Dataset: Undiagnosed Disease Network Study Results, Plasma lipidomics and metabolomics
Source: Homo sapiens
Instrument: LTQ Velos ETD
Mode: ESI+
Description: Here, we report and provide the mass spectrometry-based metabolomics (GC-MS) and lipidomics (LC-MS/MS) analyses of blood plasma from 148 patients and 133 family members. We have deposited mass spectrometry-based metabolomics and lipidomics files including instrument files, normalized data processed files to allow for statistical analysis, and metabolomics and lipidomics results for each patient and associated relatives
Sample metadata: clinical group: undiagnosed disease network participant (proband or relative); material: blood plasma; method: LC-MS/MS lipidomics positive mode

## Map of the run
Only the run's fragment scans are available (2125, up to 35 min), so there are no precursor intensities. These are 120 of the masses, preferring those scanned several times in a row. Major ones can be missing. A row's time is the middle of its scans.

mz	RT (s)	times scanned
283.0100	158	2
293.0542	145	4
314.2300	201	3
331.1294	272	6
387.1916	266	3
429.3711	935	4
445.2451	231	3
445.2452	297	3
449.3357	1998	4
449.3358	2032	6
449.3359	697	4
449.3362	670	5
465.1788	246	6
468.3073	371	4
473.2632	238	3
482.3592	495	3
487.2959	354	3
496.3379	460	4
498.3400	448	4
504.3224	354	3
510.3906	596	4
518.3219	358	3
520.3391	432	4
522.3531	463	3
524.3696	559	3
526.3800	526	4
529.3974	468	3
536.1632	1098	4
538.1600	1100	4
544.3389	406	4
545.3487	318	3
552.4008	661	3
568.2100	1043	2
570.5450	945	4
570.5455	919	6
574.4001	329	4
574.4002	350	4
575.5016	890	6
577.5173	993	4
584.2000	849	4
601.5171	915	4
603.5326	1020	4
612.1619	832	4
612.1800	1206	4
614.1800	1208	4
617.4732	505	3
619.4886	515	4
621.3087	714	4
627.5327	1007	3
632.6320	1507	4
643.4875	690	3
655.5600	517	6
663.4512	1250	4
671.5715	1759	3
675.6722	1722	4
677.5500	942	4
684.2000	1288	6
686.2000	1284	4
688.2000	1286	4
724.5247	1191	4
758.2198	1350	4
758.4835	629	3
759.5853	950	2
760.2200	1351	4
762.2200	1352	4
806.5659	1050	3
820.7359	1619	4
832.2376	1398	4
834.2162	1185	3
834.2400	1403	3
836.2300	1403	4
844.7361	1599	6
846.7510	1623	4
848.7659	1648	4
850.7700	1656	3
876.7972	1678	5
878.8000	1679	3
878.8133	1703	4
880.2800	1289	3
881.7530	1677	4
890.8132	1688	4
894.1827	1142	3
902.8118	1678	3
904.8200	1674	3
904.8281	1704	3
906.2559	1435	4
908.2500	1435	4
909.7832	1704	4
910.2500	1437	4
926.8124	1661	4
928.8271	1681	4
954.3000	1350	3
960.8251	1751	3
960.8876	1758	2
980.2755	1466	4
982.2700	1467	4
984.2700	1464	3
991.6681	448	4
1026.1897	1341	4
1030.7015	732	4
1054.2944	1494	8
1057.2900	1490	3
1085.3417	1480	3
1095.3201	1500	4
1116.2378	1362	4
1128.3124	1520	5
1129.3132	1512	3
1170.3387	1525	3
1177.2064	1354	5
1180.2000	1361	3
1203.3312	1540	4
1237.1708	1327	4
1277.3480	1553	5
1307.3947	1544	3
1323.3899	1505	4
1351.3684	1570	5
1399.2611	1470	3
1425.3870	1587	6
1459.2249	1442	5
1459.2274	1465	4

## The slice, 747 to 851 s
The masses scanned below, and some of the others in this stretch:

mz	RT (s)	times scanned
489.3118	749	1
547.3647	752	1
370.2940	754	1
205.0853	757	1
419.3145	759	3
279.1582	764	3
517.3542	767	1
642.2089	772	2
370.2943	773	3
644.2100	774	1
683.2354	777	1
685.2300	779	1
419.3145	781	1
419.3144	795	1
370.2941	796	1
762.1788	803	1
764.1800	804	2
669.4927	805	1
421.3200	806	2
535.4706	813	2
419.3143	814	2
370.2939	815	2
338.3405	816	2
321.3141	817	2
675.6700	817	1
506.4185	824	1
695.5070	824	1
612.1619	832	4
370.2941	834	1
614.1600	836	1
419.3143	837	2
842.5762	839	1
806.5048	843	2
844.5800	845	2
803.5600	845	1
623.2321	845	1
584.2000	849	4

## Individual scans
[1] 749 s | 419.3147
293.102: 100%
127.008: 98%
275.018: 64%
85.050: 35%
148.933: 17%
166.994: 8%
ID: Ion formula C26H43O4+; adduct and structure open. A better scan would help confirm this. Much of the strong signal is not assigned to this ion.

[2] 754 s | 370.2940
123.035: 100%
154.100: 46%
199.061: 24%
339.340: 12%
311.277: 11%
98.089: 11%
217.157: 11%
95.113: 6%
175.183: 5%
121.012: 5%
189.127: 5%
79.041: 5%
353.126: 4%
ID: Tentative composition C21H40NO4+. A better scan would help confirm this. Much of the strong signal is not assigned to this ion.

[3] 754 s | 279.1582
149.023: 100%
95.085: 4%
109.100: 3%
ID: [M+H]+ of C16H22O4; a weak lead is Dibutyl phthalate, CCCCOC(=O)c1ccccc1C(=O)OCCCC or something close to it. Confidence 0.52.
Peak assignments: 95.085 C7H11+ | 149.023 C8H5O3+

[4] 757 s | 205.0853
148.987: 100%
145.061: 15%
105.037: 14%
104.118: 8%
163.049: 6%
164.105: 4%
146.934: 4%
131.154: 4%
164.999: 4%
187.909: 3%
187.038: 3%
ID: Tentative composition C12H13O3+. A better scan would help confirm this. Much of the strong signal is not assigned to this ion.

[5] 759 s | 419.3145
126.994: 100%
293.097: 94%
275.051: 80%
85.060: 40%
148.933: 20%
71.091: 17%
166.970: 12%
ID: Ion formula C26H43O4+; adduct and structure open. A better scan would help confirm this. Much of the strong signal is not assigned to this ion.

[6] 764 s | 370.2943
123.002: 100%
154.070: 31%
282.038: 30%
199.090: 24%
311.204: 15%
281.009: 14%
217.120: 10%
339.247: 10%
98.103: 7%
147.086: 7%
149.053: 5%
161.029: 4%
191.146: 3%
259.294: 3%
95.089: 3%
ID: Tentative composition C21H40NO4+. A better scan would help confirm this. Much of the strong signal is not assigned to this ion.

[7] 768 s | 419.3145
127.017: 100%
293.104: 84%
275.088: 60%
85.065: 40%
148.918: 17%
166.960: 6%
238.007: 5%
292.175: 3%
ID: Tentative composition C26H43O4+. Much of the strong signal is not assigned to this ion.

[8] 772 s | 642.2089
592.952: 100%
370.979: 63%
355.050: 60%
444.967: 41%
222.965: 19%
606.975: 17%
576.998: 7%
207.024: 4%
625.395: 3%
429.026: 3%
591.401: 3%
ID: Likely siloxane background ion. A better scan would help confirm this. Confidence 0.93.

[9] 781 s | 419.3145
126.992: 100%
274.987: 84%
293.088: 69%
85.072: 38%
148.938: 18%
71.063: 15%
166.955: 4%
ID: Ion formula C26H43O4+; adduct and structure open. A better scan would help confirm this. Much of the strong signal is not assigned to this ion.

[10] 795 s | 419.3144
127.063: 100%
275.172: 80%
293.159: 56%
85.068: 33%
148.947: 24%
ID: Ion formula C26H43O4+; adduct and structure open. A better scan would help confirm this. Much of the strong signal is not assigned to this ion.

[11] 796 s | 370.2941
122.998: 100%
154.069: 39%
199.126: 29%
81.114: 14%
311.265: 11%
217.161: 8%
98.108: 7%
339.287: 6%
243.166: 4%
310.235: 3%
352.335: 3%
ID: Tentative composition C21H40NO4+. A better scan would help confirm this. Much of the strong signal is not assigned to this ion.

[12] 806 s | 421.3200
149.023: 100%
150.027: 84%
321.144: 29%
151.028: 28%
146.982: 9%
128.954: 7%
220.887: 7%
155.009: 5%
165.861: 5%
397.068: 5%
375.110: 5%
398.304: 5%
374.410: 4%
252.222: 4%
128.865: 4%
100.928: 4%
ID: Tentative composition C26H43O4+. What was isolated is the M+2 isotope of that ion.

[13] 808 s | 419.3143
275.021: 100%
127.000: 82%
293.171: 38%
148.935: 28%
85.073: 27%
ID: Ion formula C26H43O4+; adduct and structure open. A better scan would help confirm this. Much of the strong signal is not assigned to this ion.

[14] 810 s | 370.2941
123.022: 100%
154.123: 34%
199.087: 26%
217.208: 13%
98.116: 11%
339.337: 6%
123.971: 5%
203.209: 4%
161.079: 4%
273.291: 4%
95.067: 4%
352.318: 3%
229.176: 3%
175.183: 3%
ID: Tentative composition C21H40NO4+.

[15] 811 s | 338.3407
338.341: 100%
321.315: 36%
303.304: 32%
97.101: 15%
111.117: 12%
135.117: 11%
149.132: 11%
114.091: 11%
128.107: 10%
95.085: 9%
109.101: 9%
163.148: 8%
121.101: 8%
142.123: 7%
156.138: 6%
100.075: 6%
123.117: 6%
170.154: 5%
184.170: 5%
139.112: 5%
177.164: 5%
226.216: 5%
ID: C22H43NO, seen as [M+H]+: FA 22:1 amide. Double-bond position and branching are not determined.
Peak assignments: 97.101 C7H13+ | 109.101 C8H13+ | 111.117 C8H15+ | 114.091 C6H12NO+ | 121.101 C9H13+ | 123.117 C9H15+ | 128.107 C7H14NO+ | 135.117 C10H15+ | 139.112 C9H15O+ | 142.123 C8H16NO+ | 149.132 C11H17+ | 156.138 C9H18NO+ | 163.148 C12H19+ | 170.154 C10H20NO+ | 177.164 C13H21+ | 184.170 C11H22NO+ | 226.216 C14H28NO+ | 303.304 C22H39+ (loss of H2O + NH3) | 321.315 C22H41O+ (loss of NH3) | 338.341 C22H44NO+ precursor

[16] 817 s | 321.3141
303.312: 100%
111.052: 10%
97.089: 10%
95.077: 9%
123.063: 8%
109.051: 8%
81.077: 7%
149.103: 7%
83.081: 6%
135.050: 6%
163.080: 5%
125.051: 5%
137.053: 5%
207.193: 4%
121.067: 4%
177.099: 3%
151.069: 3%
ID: Comes out with scan 15, and the two masses fit one molecule, C22H43NO, as [M+H]+ there and [M+H-NH3]+ here. So this ion is probably C22H41O+.

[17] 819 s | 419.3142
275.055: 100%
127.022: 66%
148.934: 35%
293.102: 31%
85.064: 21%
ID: Ion formula C26H43O4+; adduct and structure open. A better scan would help confirm this. Much of the strong signal is not assigned to this ion.

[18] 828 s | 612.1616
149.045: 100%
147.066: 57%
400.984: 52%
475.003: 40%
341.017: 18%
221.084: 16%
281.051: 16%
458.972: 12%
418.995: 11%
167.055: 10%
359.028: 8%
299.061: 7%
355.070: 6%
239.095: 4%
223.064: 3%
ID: Likely siloxane background ion. Confidence 0.95.

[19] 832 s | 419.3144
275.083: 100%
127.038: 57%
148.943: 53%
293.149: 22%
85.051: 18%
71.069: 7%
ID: Ion formula C26H43O4+; adduct and structure open. A better scan would help confirm this. Much of the strong signal is not assigned to this ion.

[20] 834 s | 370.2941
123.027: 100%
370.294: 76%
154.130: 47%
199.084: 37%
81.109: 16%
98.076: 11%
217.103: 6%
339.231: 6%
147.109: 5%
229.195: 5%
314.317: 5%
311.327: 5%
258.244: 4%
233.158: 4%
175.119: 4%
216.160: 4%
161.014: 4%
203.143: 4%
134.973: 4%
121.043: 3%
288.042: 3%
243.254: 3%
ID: Tentative composition C21H40NO4+. A better scan would help confirm this. Much of the strong signal is not assigned to this ion.

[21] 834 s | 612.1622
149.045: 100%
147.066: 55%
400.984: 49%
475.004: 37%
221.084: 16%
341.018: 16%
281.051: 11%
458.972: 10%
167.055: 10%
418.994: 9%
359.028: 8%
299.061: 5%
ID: Likely siloxane background ion. Confidence 0.95.

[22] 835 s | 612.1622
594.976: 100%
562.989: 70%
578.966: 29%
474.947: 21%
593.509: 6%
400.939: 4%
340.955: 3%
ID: Likely siloxane background ion. A better scan would help confirm this. Confidence 0.93.

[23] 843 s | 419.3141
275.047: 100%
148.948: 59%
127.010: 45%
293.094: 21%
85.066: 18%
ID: Ion formula C26H43O4+; adduct and structure open. A better scan would help confirm this. Much of the strong signal is not assigned to this ion.

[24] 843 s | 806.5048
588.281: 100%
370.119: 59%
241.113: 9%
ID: Tentative composition C48H69N3NaO6+. A better scan would help confirm this.

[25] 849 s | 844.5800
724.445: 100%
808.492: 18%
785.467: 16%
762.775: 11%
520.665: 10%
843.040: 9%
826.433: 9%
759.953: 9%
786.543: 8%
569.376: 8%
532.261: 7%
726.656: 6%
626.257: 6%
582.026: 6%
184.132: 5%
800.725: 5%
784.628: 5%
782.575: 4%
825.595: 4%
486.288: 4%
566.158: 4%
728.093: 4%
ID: Tentative composition C49H83NO8P+. A better scan would help confirm this. Much of the strong signal is not assigned to this ion.

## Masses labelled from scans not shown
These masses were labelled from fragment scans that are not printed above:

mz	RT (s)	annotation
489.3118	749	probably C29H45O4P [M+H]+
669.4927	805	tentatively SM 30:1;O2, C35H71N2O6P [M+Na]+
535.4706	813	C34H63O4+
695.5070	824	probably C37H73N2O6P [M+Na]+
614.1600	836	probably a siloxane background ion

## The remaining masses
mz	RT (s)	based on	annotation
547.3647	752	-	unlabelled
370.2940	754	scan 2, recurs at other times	tentatively C21H40NO4+ (the spectrum may be mixed) (perhaps background, or a peak's tail)
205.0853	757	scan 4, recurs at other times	tentatively C12H13O3+ (the spectrum may be mixed) (perhaps background, or a peak's tail)
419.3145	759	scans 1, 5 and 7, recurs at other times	probably C26H43O4+ (the spectrum may be mixed) (perhaps background, or a peak's tail)
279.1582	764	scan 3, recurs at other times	tentatively Dibutyl phthalate or an isomer, C16H22O4 [M+H]+, usually a lab contaminant (perhaps background, or a peak's tail)
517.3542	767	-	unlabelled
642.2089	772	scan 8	probably a siloxane background ion
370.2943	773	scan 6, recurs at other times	tentatively C21H40NO4+ (the spectrum may be mixed) (perhaps background, or a peak's tail)
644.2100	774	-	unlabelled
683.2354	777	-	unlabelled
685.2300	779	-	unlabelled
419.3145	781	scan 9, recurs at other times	probably C26H43O4+ (the spectrum may be mixed) (perhaps background, or a peak's tail)
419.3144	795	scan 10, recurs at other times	probably C26H43O4+ (the spectrum may be mixed) (perhaps background, or a peak's tail)
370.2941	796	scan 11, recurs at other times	tentatively C21H40NO4+ (the spectrum may be mixed) (perhaps background, or a peak's tail)
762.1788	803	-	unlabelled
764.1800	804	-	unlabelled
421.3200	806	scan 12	perhaps an isotope peak of C26H43O4+
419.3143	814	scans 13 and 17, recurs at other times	probably C26H43O4+ (the spectrum may be mixed) (perhaps background, or a peak's tail)
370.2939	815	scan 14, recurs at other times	tentatively C21H40NO4+ (perhaps background, or a peak's tail)
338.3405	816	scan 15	putatively FA 22:1 amide, C22H43NO [M+H]+, usually a lab contaminant
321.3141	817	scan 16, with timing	probably [M+H-NH3]+ of the molecule that gives 338.3405 (putatively FA 22:1 amide), usually a lab contaminant
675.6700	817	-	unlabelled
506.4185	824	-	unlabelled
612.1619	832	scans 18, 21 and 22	probably a siloxane background ion
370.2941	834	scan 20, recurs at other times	tentatively C21H40NO4+ (the spectrum may be mixed) (perhaps background, or a peak's tail)
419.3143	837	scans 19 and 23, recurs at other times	probably C26H43O4+ (the spectrum may be mixed) (perhaps background, or a peak's tail)
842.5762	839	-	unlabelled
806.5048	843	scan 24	tentatively C48H69N3NaO6+
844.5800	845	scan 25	tentatively C49H83NO8P+ (the spectrum may be mixed)
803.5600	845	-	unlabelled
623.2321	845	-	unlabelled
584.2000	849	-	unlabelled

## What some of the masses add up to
- At 816 s, 2 masses probably come from one molecule, putatively FA 22:1 amide (C22H43NO), usually a lab contaminant: 338.3405 [M+H]+ and 321.3141 [M+H-NH3]+.